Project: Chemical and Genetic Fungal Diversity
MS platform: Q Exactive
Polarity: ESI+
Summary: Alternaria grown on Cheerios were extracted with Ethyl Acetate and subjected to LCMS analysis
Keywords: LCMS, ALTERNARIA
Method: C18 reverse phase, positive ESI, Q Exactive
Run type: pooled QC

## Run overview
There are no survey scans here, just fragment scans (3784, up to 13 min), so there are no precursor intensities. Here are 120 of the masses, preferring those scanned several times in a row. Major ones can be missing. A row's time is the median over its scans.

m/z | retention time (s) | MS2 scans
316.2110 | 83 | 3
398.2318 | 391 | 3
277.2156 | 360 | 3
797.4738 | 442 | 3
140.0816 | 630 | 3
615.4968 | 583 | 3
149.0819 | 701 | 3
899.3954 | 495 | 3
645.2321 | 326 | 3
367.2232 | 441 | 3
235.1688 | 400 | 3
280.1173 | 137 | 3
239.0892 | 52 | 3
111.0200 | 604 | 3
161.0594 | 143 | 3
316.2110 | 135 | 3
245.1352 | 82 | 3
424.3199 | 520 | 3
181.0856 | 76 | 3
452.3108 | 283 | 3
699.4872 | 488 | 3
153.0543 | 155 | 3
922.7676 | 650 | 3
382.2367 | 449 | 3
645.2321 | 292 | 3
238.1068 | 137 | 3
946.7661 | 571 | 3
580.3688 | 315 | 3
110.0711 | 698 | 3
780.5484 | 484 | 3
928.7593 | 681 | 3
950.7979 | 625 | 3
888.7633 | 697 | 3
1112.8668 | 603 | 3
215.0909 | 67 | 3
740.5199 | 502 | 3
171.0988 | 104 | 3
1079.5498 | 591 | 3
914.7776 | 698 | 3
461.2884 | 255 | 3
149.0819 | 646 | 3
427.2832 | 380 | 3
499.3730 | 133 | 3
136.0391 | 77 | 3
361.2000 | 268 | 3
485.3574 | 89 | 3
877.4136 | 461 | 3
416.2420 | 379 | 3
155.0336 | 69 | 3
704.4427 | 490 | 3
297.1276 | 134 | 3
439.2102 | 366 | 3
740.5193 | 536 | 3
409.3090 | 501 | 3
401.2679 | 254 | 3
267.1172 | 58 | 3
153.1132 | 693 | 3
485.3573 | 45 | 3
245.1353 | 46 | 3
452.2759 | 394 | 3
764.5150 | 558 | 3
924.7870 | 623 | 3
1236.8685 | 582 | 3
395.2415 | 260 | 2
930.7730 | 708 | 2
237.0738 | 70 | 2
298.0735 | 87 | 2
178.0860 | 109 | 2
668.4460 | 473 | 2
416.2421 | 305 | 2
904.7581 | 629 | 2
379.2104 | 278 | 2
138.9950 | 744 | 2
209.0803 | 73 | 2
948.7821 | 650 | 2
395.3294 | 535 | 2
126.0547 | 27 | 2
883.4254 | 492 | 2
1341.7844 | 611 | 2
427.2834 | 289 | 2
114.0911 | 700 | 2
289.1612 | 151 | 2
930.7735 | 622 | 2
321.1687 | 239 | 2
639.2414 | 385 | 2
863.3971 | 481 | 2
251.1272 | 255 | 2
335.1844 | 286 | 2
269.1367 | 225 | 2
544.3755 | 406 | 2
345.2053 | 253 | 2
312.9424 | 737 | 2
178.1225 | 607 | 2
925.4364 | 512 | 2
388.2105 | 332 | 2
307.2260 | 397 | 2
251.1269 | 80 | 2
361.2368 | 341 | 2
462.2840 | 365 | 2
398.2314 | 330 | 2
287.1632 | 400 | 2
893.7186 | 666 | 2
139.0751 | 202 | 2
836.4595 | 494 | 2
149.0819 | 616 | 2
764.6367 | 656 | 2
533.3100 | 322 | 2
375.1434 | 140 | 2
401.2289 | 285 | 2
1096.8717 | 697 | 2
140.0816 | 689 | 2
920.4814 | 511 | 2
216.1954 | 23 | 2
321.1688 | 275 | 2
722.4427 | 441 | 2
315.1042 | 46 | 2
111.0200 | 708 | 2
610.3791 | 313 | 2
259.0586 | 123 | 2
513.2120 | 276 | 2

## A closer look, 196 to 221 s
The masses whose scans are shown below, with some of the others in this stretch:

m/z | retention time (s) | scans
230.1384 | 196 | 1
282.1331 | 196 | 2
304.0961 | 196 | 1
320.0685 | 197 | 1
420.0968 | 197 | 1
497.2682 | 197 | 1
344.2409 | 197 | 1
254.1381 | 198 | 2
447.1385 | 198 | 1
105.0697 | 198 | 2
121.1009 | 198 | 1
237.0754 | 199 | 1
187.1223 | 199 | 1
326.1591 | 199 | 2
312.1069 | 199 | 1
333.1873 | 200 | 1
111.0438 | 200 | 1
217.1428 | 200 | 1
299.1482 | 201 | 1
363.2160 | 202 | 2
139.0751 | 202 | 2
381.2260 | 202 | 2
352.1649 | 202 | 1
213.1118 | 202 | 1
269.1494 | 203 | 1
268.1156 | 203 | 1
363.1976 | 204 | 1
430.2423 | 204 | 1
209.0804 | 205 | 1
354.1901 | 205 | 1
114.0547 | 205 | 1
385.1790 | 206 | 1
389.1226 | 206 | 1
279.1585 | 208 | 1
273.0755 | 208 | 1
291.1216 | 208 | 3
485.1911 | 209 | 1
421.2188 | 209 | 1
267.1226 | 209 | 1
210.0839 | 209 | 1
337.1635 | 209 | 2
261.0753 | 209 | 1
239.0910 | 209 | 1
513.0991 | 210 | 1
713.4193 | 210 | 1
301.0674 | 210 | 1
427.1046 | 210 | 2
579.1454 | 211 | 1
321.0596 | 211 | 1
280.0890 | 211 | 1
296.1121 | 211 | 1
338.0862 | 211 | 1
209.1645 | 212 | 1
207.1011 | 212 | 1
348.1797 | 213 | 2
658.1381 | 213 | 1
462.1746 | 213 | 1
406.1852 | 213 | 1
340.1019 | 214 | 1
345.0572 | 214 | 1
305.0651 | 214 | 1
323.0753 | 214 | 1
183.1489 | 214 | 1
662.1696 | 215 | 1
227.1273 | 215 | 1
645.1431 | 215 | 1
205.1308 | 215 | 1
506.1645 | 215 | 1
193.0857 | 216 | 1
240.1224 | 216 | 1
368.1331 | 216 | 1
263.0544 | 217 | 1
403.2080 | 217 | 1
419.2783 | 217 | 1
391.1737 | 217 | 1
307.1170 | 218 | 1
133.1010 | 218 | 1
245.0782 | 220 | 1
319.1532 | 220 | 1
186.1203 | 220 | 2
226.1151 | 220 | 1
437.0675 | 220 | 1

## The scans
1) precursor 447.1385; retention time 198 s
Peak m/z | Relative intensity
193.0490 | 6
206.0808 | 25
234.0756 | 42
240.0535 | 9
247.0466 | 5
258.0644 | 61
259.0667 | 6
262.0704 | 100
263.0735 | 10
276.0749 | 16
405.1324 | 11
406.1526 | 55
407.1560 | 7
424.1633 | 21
[M+H]+ of C21H22N2O9; probably Trichodermamide C, COc1ccc2cc(N(C)C(=O)C3=NOC4C(O)C=CC(O)C4(O)C3)c(=O)oc2c1OC or a near isomer. Estimated probability 0.83. Likely class: Coumarins and derivatives.
Assigned peaks: 193.0490 = C10H9O4+; 206.0808 = C11H12NO3+; 234.0756 = C12H12NO4+; 262.0704 = C13H12NO5+
Structure candidates for C21H22N2O9 [M+H]+, most likely first: 0.46 Trichodermamide C, COc1ccc2cc(N(C)C(=O)C3=NOC4C(O)C=CC(O)C4(O)C3)c(=O)oc2c1OC; 0.03 COc1ccc2cc(N(C)C(=O)C3=NOC4C(O)C(O)C=CC4(O)C3)c(=O)oc2c1OC (in silico); 0.51 not listed

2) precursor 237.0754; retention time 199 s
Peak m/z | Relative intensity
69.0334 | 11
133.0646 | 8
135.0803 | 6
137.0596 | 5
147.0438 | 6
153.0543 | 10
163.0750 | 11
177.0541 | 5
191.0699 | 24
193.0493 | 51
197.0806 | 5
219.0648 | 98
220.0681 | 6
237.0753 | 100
Tentatively Radicinin, CC=Cc1cc2c(c(=O)o1)C(=O)C(O)C(C)O2 (C12H12O5, [M+H]+). Estimated probability 0.64. Likely class: Organooxygen compounds.
Assigned peaks: 69.0334 = C4H5O+; 133.0646 = C9H9O+; 135.0803 = C9H11O+; 137.0596 = C8H9O2+; 147.0438 = C9H7O2+; 153.0543 = C8H9O3+; 163.0750 = C10H11O2+; 177.0541 = C10H9O3+; 191.0699 = C11H11O3+; 193.0493 = C10H9O4+; 219.0648 = C12H11O4+; 237.0753 = C12H13O5+ (precursor)
Structure candidates for C12H12O5 [M+H]+, most likely first: 0.64 Radicinin, CC=Cc1cc2c(c(=O)o1)C(=O)C(O)C(C)O2; 0.36 not listed

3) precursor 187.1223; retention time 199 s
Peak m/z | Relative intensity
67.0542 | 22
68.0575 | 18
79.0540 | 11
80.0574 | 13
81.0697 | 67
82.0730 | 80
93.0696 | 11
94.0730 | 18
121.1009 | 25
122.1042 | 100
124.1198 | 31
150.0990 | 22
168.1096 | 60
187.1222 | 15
Tentative composition C12H15N2+. Another ion of the same compound would help confirm this. Much of the strong signal is not assigned to this ion.

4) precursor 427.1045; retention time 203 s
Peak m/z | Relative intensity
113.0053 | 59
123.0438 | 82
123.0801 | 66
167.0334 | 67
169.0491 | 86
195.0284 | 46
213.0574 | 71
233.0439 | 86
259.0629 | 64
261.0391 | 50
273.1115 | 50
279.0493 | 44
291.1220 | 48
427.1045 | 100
Composition C19H23O9S+; not identified further. Estimated probability 0.99.
Assigned peaks: 113.0053 = C5H5OS+; 123.0438 = C7H7O2+; 123.0801 = C8H11O+; 167.0334 = C8H7O4+; 169.0491 = C8H9O4+; 195.0284 = C9H7O5+; 213.0574 = C10H13O3S+; 233.0439 = C12H9O5+; 259.0629 = C11H15O5S+; 261.0391 = C13H9O6+; 273.1115 = C16H17O4+; 279.0493 = C13H11O7+; 291.1220 = C16H19O5+; 427.1045 = C19H23O9S+ (precursor)

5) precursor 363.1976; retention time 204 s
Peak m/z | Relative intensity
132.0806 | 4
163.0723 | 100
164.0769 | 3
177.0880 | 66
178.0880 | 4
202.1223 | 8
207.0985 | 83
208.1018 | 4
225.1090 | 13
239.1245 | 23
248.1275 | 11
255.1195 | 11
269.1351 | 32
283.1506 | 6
Likely formula C13H26N6O6 ([M+H]+, ion C13H27N6O6+). Estimated probability 0.93. Likely class: Organonitrogen compounds.
Assigned peaks: 132.0806 = C9H10N+; 163.0723 = C6H7N6+; 177.0880 = C7H9N6+; 269.1351 = C10H17N6O3+; 283.1506 = C11H19N6O3+
Structure candidates for C13H26N6O6 [M+H]+, most likely first: 0.46 COCN(CO)c1nc(N(CO)COC)nc(N(COC)COC)n1; 0.23 COCN(COC)c1nc(N(CO)CO)nc(N(COC)COC)n1; 0.31 not listed

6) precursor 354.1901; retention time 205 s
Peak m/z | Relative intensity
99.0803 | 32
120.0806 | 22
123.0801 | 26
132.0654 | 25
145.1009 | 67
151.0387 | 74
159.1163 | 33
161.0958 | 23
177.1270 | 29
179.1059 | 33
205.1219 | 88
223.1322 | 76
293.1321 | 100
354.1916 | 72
Tentative composition C18H28NO6+. Estimated probability 0.85.
Assigned peaks: 99.0803 = C6H11O+; 120.0806 = C8H10N+; 123.0801 = C8H11O+; 132.0654 = C5H10NO3+; 145.1009 = C11H13+; 151.0387 = C8H7O3+; 159.1163 = C12H15+; 161.0958 = C11H13O+; 177.1270 = C12H17O+; 179.1059 = C11H15O2+; 205.1219 = C13H17O2+; 223.1322 = C13H19O3+; 354.1916 = C18H28NO6+ (precursor)

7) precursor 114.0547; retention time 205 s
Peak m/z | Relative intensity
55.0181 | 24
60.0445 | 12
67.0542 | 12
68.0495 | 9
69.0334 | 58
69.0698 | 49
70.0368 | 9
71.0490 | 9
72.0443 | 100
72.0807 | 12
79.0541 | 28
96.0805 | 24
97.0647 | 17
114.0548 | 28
Likely formula C5H7NO2 ([M+H]+, ion C5H8NO2+). Estimated probability 0.71.
Assigned peaks: 55.0181 = C3H3O+; 60.0445 = C2H6NO+; 68.0495 = C4H6N+; 69.0334 = C4H5O+; 71.0490 = C4H7O+; 72.0443 = C3H6NO+; 114.0548 = C5H8NO2+ (precursor)
Structure candidates for C5H7NO2 [M+H]+, most likely first: 0.27 Glutarimide, O=C1CCCC(=O)N1; 0.04 3-methyl-1H-pyrrole-2,5-diol, Cc1cc(O)[nH]c1O; 0.69 not listed

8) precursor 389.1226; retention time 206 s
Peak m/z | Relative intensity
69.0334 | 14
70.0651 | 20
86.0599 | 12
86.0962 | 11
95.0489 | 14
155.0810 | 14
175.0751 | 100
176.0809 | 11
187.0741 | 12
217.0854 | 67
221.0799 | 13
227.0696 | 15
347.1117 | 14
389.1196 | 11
Mass differences fit C2H2O to 347.1117, C6H10O5 to 227.0696. Small ions: 155.0810 C7H11N2O2+, 95.0489 C6H7O+, 86.0962 C5H12N+, 86.0599 C4H8NO+, 70.0651 C4H8N+, 69.0334 C4H5O+. Commonly read as 70.0651 (proline immonium), though other structures fit.

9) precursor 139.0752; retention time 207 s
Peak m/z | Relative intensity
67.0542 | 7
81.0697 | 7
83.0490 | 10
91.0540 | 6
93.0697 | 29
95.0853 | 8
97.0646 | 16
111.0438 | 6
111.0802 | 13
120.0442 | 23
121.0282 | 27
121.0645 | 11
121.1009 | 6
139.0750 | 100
Composition C8H11O2+; not identified further. Estimated probability 1.00.
Assigned peaks: 67.0542 = C5H7+; 81.0697 = C6H9+; 83.0490 = C5H7O+; 91.0540 = C7H7+; 93.0697 = C7H9+; 95.0853 = C7H11+; 97.0646 = C6H9O+; 111.0438 = C6H7O2+; 111.0802 = C7H11O+; 121.0645 = C8H9O+; 139.0750 = C8H11O2+ (precursor)

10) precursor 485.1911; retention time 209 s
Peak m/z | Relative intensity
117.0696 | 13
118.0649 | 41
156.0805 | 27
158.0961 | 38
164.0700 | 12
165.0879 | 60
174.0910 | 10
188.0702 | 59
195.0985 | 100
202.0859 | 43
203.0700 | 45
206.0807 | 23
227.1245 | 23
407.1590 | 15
Tentative composition C25H29N2O8+. Estimated probability 0.51.
Assigned peaks: 117.0696 = C9H9+; 118.0649 = C8H8N+; 156.0805 = C11H10N+; 158.0961 = C11H12N+; 164.0700 = C9H10NO2+; 174.0910 = C11H12NO+; 188.0702 = C11H10NO2+; 202.0859 = C12H12NO2+; 203.0700 = C12H11O3+; 206.0807 = C11H12NO3+; 407.1590 = C23H23N2O5+
Structure candidates for C25H28N2O8 [M+H]+, most likely first: 0.17 CC(=O)OC(c1ccccc1)C(NC(=O)C1(N)CCC(O)(c2ccccc2)C1OC(C)=O)C(=O)O; 0.83 not listed

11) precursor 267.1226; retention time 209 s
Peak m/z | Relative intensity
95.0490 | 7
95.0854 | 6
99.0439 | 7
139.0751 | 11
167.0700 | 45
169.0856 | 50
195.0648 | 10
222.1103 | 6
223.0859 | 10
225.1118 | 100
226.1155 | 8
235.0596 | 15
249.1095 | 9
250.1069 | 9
Composition C14H19O5+; not identified further. Estimated probability 1.00.
Assigned peaks: 95.0490 = C6H7O+; 95.0854 = C7H11+; 99.0439 = C5H7O2+; 139.0751 = C8H11O2+; 167.0700 = C9H11O3+; 169.0856 = C9H13O3+; 195.0648 = C10H11O4+; 225.1118 = C12H17O4+

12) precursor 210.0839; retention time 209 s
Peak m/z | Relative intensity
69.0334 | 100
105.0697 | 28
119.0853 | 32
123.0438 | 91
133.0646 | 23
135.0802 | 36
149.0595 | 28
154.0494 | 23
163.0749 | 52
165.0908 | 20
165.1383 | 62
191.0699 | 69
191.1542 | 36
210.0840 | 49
Tentative composition C11H13O4+. What was isolated is the M+1 isotope of that ion. Estimated probability 0.88.

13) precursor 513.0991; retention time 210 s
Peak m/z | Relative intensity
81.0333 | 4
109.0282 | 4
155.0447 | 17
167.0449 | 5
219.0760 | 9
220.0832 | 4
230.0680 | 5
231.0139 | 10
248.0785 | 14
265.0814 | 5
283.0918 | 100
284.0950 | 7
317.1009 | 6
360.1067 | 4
Likely formula C21H24N2O9S2 ([M+H]+, ion C21H25N2O9S2+). Estimated probability 0.80.
Assigned peaks: 81.0333 = C5H5O+; 155.0447 = C6H7N2O3+; 167.0449 = C7H7N2O3+; 219.0760 = C11H11N2O3+; 248.0785 = C12H12N2O4+•
Structure candidates for C21H24N2O9S2 [M+H]+, most likely first: 0.21 Pretrichodermamide F, COc1ccc(C2SSC34CC5(O)C(O)C=CC(O)C5ON3C(=O)C2N(C)C4=O)c(O)c1OC; 0.79 not listed

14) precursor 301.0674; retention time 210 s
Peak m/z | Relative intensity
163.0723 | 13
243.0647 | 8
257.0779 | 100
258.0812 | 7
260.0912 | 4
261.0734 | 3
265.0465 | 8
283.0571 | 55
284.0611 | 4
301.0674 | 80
Likely formula C14H14O6 ([M+Na]+, ion C14H14NaO6+). Estimated probability 0.97.
Assigned peaks: 243.0647 = C14H11O4+; 257.0779 = C13H14NaO4+; 283.0571 = C14H12NaO5+; 301.0674 = C14H14NaO6+ (precursor)
Structure candidates for C14H14O6 [M+Na]+, most likely first: 0.12 Alternarienonic acid, COc1cc(O)c(C(=O)O)c(C2=C(C)CC(O)C2=O)c1; 0.03 COc1cc(O)c2c(c1)C(C(=O)O)=C(C)CC(O)C2=O; 0.85 not listed

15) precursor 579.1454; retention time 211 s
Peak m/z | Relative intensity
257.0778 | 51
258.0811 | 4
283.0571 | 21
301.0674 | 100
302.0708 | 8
Comes out with scan 14, and the two masses fit one molecule, C14H14O6, as [M+Na]+ there and [2M+Na]+ here. The ion is then C28H28NaO12+.
Assigned peaks: 257.0778 = C13H14NaO4+; 283.0571 = C14H12NaO5+; 301.0674 = C14H14NaO6+

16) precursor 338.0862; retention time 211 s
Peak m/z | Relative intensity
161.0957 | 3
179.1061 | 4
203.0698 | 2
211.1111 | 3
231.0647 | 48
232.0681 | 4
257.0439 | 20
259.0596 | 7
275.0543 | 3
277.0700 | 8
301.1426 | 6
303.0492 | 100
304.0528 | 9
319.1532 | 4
Tentatively alternarian acid, COc1cc(O)c(C(=O)O)c(-c2c(C)cc(C(=O)O)oc2=O)c1 or a related isomer (C15H12O8, [M+NH4]+). Estimated probability 0.62.
Assigned peaks: 231.0647 = C13H11O4+; 257.0439 = C14H9O5+; 259.0596 = C14H11O5+; 277.0700 = C14H13O6+; 303.0492 = C15H11O7+
Structure candidates for C15H12O8 [M+NH4]+, most likely first: 0.41 alternarian acid, COc1cc(O)c(C(=O)O)c(-c2c(C)cc(C(=O)O)oc2=O)c1; 0.06 COc1cc(O)cc(-c2c(C)cc(C(=O)O)oc2=O)c1C(=O)O; 0.05 COc1cc(O)c2c(=O)oc(C(=O)O)c(C(C)=CC(=O)O)c2c1; 0.03 COc1cc(O)c(C(=O)O)c(-c2c(C)cc(=O)oc2C(=O)O)c1; 0.45 not listed

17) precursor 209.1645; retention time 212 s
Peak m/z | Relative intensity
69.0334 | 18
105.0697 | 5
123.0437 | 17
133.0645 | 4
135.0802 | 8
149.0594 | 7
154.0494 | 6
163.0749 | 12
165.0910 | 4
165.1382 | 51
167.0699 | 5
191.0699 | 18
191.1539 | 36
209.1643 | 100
Tentative composition C12H21N2O+. Estimated probability 0.81.
Assigned peaks: 69.0334 = C4H5O+; 105.0697 = C8H9+; 135.0802 = C9H11O+; 165.1382 = C10H17N2+; 191.1539 = C12H19N2+; 209.1643 = C12H21N2O+ (precursor)

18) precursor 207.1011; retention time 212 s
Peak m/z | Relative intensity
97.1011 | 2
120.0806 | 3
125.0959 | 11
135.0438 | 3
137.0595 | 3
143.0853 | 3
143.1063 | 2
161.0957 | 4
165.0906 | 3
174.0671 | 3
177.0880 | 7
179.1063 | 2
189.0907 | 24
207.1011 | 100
The ion is best explained as C12H15O3+.
Assigned peaks: 125.0959 = C8H13O+; 135.0438 = C8H7O2+; 137.0595 = C8H9O2+; 143.0853 = C11H11+; 161.0957 = C11H13O+; 165.0906 = C10H13O2+; 174.0671 = C11H10O2+•; 179.1063 = C11H15O2+; 189.0907 = C12H13O2+; 207.1011 = C12H15O3+ (precursor)

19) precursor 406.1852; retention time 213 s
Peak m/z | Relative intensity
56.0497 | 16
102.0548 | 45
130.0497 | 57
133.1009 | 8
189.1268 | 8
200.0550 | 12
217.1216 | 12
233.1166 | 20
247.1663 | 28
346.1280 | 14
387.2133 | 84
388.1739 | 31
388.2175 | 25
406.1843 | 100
Likely formula C21H27NO7 ([M+H]+, ion C21H28NO7+). Estimated probability 0.94.
Assigned peaks: 56.0497 = C3H6N+; 102.0548 = C4H8NO2+; 130.0497 = C5H8NO3+; 133.1009 = C10H13+; 189.1268 = C13H17O+; 200.0550 = C8H10NO5+; 217.1216 = C14H17O2+; 233.1166 = C14H17O3+; 346.1280 = C18H20NO6+; 388.1739 = C21H26NO6+; 406.1843 = C21H28NO7+ (precursor)

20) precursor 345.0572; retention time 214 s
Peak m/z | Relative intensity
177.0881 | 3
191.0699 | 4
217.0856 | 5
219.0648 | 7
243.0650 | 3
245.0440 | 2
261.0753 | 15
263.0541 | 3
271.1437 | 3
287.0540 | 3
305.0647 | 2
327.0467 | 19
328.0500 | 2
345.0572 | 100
Likely formula C15H14O8 ([M+Na]+, ion C15H14NaO8+). Estimated probability 0.73.
Assigned peaks: 191.0699 = C11H11O3+; 217.0856 = C13H13O3+; 219.0648 = C12H11O4+; 243.0650 = C14H11O4+; 245.0440 = C13H9O5+; 261.0753 = C14H13O5+; 263.0541 = C13H11O6+; 287.0540 = C15H11O6+; 305.0647 = C15H13O7+; 327.0467 = C15H12NaO7+; 345.0572 = C15H14NaO8+ (precursor)
Structure candidates for C15H14O8 [M+Na]+, most likely first: 0.27 COc1cc(O)c(C(=O)O)c(C2=CC(=O)OC2(C)CC(=O)O)c1; 0.12 Altenuic acid IV, COc1cc(O)c(C(=O)O)c(C(=CC(=O)O)C(C)=CC(=O)O)c1; 0.03 COc1cc(O)c2c(c1)C(=CC(=O)O)C(C)(CC(=O)O)OC2=O; 0.58 not listed

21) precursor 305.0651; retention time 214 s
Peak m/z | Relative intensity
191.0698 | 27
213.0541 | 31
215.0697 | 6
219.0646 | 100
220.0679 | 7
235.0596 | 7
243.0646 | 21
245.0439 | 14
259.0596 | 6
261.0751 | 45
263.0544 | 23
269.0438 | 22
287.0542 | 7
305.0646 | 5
Elutes with scan 20, and the two masses fit one molecule, C15H14O8, as [M+Na]+ there and [M+H-H2O]+ here. That would make the ion C15H13O7+.
Assigned peaks: 191.0698 = C11H11O3+; 213.0541 = C13H9O3+; 215.0697 = C13H11O3+; 219.0646 = C12H11O4+; 235.0596 = C12H11O5+; 243.0646 = C14H11O4+; 245.0439 = C13H9O5+; 259.0596 = C14H11O5+; 261.0751 = C14H13O5+; 263.0544 = C13H11O6+; 269.0438 = C15H9O5+; 287.0542 = C15H11O6+; 305.0646 = C15H13O7+ (precursor)

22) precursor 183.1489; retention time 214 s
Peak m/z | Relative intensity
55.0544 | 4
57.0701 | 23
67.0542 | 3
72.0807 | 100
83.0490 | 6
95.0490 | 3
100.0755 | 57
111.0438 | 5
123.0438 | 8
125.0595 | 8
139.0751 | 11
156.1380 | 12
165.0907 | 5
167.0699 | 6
Composition C10H19N2O+; not identified further. Estimated probability 1.00.
Assigned peaks: 57.0701 = C4H9+; 72.0807 = C4H10N+; 83.0490 = C5H7O+; 100.0755 = C5H10NO+; 156.1380 = C9H18NO+

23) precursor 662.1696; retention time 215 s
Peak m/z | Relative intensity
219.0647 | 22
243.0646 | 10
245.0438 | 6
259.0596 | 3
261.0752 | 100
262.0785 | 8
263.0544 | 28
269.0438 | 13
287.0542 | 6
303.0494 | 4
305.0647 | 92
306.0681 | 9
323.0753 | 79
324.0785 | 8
Likely formula C15H14O8 ([2M+NH4]+, ion C30H32NO16+). Another ion of the same compound would help confirm this. Estimated probability 0.76.
Assigned peaks: 219.0647 = C12H11O4+; 243.0646 = C14H11O4+; 245.0438 = C13H9O5+; 261.0752 = C14H13O5+; 263.0544 = C13H11O6+; 269.0438 = C15H9O5+; 287.0542 = C15H11O6+; 305.0647 = C15H13O7+; 323.0753 = C15H15O8+

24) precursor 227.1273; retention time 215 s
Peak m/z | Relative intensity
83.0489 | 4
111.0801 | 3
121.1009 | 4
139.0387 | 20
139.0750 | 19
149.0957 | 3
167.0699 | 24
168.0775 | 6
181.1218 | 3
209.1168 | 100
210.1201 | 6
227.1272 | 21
Likely formula C12H18O4 ([M+H]+, ion C12H19O4+). Estimated probability 1.00. Likely class: Pyrans.
Assigned peaks: 139.0387 = C7H7O3+; 139.0750 = C8H11O2+; 167.0699 = C9H11O3+; 209.1168 = C12H17O3+; 227.1272 = C12H19O4+ (precursor)
Structure candidates for C12H18O4 [M+H]+, most likely first: 0.31 Scopupyrone, COc1cc(C(C)CC(C)O)oc(=O)c1C; 0.69 not listed

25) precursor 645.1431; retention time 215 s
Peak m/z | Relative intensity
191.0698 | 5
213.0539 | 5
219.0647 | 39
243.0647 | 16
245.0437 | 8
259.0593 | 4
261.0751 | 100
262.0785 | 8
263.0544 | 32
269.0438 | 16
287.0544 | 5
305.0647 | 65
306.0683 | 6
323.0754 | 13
Comes out with scan 23, and together they fit one molecule, C15H14O8, as [2M+NH4]+ there and [2M+H]+ here. The ion is then C30H29O16+.
Assigned peaks: 191.0698 = C11H11O3+; 213.0539 = C13H9O3+; 219.0647 = C12H11O4+; 243.0647 = C14H11O4+; 245.0437 = C13H9O5+; 259.0593 = C14H11O5+; 261.0751 = C14H13O5+; 263.0544 = C13H11O6+; 269.0438 = C15H9O5+; 287.0544 = C15H11O6+; 305.0647 = C15H13O7+; 323.0754 = C15H15O8+

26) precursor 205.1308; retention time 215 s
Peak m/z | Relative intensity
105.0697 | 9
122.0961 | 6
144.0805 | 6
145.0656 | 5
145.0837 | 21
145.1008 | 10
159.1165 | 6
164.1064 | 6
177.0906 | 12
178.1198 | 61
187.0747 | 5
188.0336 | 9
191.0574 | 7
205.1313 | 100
Tentative composition C10H18N2NaO+. A better scan would help confirm this. Estimated probability 0.81.
Assigned peaks: 105.0697 = C8H9+; 122.0961 = C8H12N+; 164.1064 = C10H14NO+; 178.1198 = C9H17NNaO+; 205.1313 = C10H18N2NaO+ (precursor)

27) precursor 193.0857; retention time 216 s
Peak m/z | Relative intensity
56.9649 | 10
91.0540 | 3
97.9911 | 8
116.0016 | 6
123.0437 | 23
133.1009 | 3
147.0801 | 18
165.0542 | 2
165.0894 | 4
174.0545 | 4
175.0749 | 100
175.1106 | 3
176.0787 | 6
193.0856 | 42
Likely formula C11H12O3 ([M+H]+, ion C11H13O3+). Estimated probability 0.95.
Assigned peaks: 123.0437 = C7H7O2+; 147.0801 = C10H11O+; 175.0749 = C11H11O2+; 193.0856 = C11H13O3+ (precursor)

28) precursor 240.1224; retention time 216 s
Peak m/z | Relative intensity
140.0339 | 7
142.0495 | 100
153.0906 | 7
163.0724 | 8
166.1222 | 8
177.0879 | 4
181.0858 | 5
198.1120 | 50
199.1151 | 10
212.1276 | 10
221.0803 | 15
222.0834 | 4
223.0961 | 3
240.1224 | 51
Likely formula C12H17NO4 ([M+H]+, ion C12H18NO4+). Estimated probability 0.94.
Assigned peaks: 140.0339 = C6H6NO3+; 142.0495 = C6H8NO3+; 153.0906 = C9H13O2+; 166.1222 = C10H16NO+; 181.0858 = C10H13O3+; 198.1120 = C10H16NO3+; 212.1276 = C11H18NO3+; 240.1224 = C12H18NO4+ (precursor)
Structure candidates for C12H17NO4 [M+H]+, most likely first: 0.11 Dihydroisoflavipucine, Cc1cc2c(c(=O)[nH]1)OC(C(O)CC(C)C)O2; 0.89 not listed

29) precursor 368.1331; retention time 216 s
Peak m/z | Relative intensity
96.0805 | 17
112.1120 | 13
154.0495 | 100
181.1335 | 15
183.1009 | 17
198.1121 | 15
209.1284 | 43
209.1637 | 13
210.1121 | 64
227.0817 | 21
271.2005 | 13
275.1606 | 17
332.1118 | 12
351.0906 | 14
Tentative composition C17H22NO8+. Estimated probability 0.59.
Assigned peaks: 96.0805 = C6H10N+; 112.1120 = C7H14N+; 154.0495 = C7H8NO3+; 183.1009 = C10H15O3+; 198.1121 = C10H16NO3+; 210.1121 = C11H16NO3+; 332.1118 = C17H18NO6+

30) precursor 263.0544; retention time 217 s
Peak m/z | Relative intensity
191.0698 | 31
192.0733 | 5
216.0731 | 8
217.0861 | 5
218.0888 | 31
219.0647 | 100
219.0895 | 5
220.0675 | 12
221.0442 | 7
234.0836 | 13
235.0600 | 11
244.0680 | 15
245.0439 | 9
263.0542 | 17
Likely formula C13H10O6 ([M+H]+, ion C13H11O6+). Estimated probability 0.81.
Assigned peaks: 191.0698 = C11H11O3+; 219.0647 = C12H11O4+; 221.0442 = C11H9O5+; 235.0600 = C12H11O5+; 245.0439 = C13H9O5+; 263.0542 = C13H11O6+ (precursor)

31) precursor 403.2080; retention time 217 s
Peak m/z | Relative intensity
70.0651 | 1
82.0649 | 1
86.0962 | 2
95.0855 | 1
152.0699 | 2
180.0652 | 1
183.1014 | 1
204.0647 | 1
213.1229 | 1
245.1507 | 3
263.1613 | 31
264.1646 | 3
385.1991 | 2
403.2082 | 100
Likely formula C21H32O6 ([M+Na]+, ion C21H32NaO6+). Estimated probability 0.93.
Assigned peaks: 245.1507 = C14H22NaO2+; 263.1613 = C14H24NaO3+; 385.1991 = C21H30NaO5+; 403.2082 = C21H32NaO6+ (precursor)

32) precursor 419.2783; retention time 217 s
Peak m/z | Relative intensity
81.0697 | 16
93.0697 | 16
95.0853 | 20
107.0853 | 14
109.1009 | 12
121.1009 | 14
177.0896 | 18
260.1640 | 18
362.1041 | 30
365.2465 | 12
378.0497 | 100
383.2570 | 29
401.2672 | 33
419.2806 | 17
Composition C25H39O5+; not identified further. Estimated probability 0.99.
Assigned peaks: 81.0697 = C6H9+; 93.0697 = C7H9+; 95.0853 = C7H11+; 107.0853 = C8H11+; 109.1009 = C8H13+; 121.1009 = C9H13+; 177.0896 = C11H13O2+; 365.2465 = C25H33O2+; 383.2570 = C25H35O3+; 401.2672 = C25H37O4+; 419.2806 = C25H39O5+ (precursor)

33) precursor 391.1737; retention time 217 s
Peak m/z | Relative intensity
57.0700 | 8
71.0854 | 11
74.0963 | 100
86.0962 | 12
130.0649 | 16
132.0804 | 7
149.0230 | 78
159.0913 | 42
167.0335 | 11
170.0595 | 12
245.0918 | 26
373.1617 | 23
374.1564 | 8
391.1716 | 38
[M+H]+ of C22H22N4O3; probably H-trp-trp-oh, NC(Cc1c[nH]c2ccccc12)C(=O)NC(Cc1c[nH]c2ccccc12)C(=O)O or a near isomer. Estimated probability 0.75. Likely class: Carboxylic acids and derivatives. A better scan would help confirm this.
Assigned peaks: 57.0700 = C4H9+; 71.0854 = C5H11+; 74.0963 = C4H12N+; 86.0962 = C5H12N+; 130.0649 = C9H8N+; 132.0804 = C9H10N+; 149.0230 = C8H5O3+; 159.0913 = C10H11N2+; 170.0595 = C11H8NO+; 245.0918 = C13H13N2O3+; 391.1716 = C22H23N4O3+ (precursor)

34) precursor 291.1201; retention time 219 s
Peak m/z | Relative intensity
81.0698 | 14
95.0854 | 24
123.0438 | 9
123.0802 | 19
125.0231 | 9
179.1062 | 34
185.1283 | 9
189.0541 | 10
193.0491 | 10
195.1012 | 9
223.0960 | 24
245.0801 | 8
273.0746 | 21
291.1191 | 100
Tentative composition C14H20NaO5+. A better scan would help confirm this. Estimated probability 0.75.
Assigned peaks: 81.0698 = C6H9+; 95.0854 = C7H11+; 123.0438 = C7H7O2+; 123.0802 = C8H11O+; 125.0231 = C6H5O3+; 179.1062 = C11H15O2+; 189.0541 = C11H9O3+; 193.0491 = C10H9O4+; 195.1012 = C11H15O3+; 223.0960 = C12H15O4+; 291.1191 = C14H20NaO5+ (precursor)

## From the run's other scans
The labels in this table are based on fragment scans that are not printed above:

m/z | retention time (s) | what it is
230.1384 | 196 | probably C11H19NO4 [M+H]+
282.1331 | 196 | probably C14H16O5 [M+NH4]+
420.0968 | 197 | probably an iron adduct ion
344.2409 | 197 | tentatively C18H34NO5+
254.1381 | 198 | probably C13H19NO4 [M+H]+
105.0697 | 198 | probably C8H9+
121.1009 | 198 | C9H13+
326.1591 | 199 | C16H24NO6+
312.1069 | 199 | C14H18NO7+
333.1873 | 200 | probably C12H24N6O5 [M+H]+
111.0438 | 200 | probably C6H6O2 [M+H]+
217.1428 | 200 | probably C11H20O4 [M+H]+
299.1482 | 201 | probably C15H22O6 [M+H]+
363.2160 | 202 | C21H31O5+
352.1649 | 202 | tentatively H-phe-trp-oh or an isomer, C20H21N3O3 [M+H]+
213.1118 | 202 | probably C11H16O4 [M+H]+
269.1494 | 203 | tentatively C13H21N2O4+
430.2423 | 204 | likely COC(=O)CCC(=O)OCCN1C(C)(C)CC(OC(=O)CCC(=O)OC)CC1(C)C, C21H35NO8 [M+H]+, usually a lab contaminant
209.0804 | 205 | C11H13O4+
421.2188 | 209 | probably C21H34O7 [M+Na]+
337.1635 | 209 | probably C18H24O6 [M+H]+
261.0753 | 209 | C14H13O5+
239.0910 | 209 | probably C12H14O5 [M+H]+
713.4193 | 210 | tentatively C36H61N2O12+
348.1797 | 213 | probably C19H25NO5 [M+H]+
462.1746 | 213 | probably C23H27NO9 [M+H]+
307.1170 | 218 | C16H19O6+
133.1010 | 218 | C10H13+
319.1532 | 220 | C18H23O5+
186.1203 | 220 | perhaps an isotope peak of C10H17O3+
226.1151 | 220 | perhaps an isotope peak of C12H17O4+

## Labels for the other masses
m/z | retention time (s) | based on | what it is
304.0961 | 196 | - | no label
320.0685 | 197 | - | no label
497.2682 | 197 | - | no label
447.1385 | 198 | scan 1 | likely Trichodermamide C or an isomer, C21H22N2O9 [M+H]+
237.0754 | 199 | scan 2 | tentatively Radicinin, C12H12O5 [M+H]+
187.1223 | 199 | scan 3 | tentatively C12H15N2+ (the spectrum may be mixed)
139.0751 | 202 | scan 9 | C8H11O2+
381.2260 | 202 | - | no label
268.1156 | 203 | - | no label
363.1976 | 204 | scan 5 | probably C13H26N6O6 [M+H]+
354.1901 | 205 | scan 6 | tentatively C18H28NO6+
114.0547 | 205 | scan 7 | probably C5H7NO2 [M+H]+
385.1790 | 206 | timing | probably [M+Na]+ of the molecule that gives 363.1976 (C13H26N6O6)
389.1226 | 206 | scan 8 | no label
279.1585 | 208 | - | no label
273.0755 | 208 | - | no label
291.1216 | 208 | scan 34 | tentatively C14H20NaO5+
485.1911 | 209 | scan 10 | tentatively C25H29N2O8+
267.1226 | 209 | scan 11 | C14H19O5+
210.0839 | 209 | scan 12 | perhaps an isotope peak of C11H13O4+
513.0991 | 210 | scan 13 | probably C21H24N2O9S2 [M+H]+
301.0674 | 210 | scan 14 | probably C14H14O6 [M+Na]+
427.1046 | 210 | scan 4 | C19H23O9S+
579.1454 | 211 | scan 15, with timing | probably [2M+Na]+ of the molecule that gives 301.0674 (C14H14O6)
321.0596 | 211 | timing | probably [M+H]+ of the molecule that gives 338.0862 (tentatively alternarian acid or an isomer)
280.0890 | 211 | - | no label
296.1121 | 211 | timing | probably [M+NH4]+ of the molecule that gives 301.0674 (C14H14O6)
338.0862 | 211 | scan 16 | tentatively alternarian acid or an isomer, C15H12O8 [M+NH4]+
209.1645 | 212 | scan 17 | tentatively C12H21N2O+
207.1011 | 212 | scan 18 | C12H15O3+
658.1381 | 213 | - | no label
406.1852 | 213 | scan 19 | probably C21H27NO7 [M+H]+
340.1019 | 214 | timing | probably [M+NH4]+ of the molecule that gives 345.0572 (C15H14O8)
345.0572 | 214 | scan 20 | probably C15H14O8 [M+Na]+
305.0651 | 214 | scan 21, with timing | probably [M+H-H2O]+ of the molecule that gives 345.0572 (C15H14O8)
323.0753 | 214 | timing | probably [M+H]+ of the molecule that gives 345.0572 (C15H14O8)
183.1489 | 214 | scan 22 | C10H19N2O+
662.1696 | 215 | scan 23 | probably C15H14O8 [2M+NH4]+
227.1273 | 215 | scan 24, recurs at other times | probably C12H18O4 [M+H]+ (perhaps background, or a peak's tail)
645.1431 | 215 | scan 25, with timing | probably [2M+H]+ of the molecule that gives 662.1696 (C15H14O8)
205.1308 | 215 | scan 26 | tentatively C10H18N2NaO+
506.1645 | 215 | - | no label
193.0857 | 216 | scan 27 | probably C11H12O3 [M+H]+
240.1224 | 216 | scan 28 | probably C12H17NO4 [M+H]+
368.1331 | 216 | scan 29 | tentatively C17H22NO8+
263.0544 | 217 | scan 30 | probably C13H10O6 [M+H]+
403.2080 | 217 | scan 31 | probably C21H32O6 [M+Na]+
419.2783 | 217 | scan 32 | C25H39O5+
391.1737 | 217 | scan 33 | likely H-trp-trp-oh or an isomer, C22H22N4O3 [M+H]+
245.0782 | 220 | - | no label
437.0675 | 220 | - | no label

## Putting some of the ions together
- At 204 s, 2 masses probably come from one molecule, C13H26N6O6: 363.1976 [M+H]+ and 385.1790 [M+Na]+.
- At 210 s, 3 masses probably come from one molecule, C14H14O6: 301.0674 [M+Na]+, 296.1121 [M+NH4]+ and 579.1454 [2M+Na]+.
- At 211 s, 2 masses probably come from one molecule, tentatively alternarian acid or an isomer (C15H12O8): 338.0862 [M+NH4]+ and 321.0596 [M+H]+.
- At 214 s, 4 masses probably come from one molecule, C15H14O8: 345.0572 [M+Na]+, 323.0753 [M+H]+, 340.1019 [M+NH4]+ and 305.0651 [M+H-H2O]+.
- At 215 s, 2 masses probably come from one molecule, C15H14O8: 662.1696 [2M+NH4]+ and 645.1431 [2M+H]+.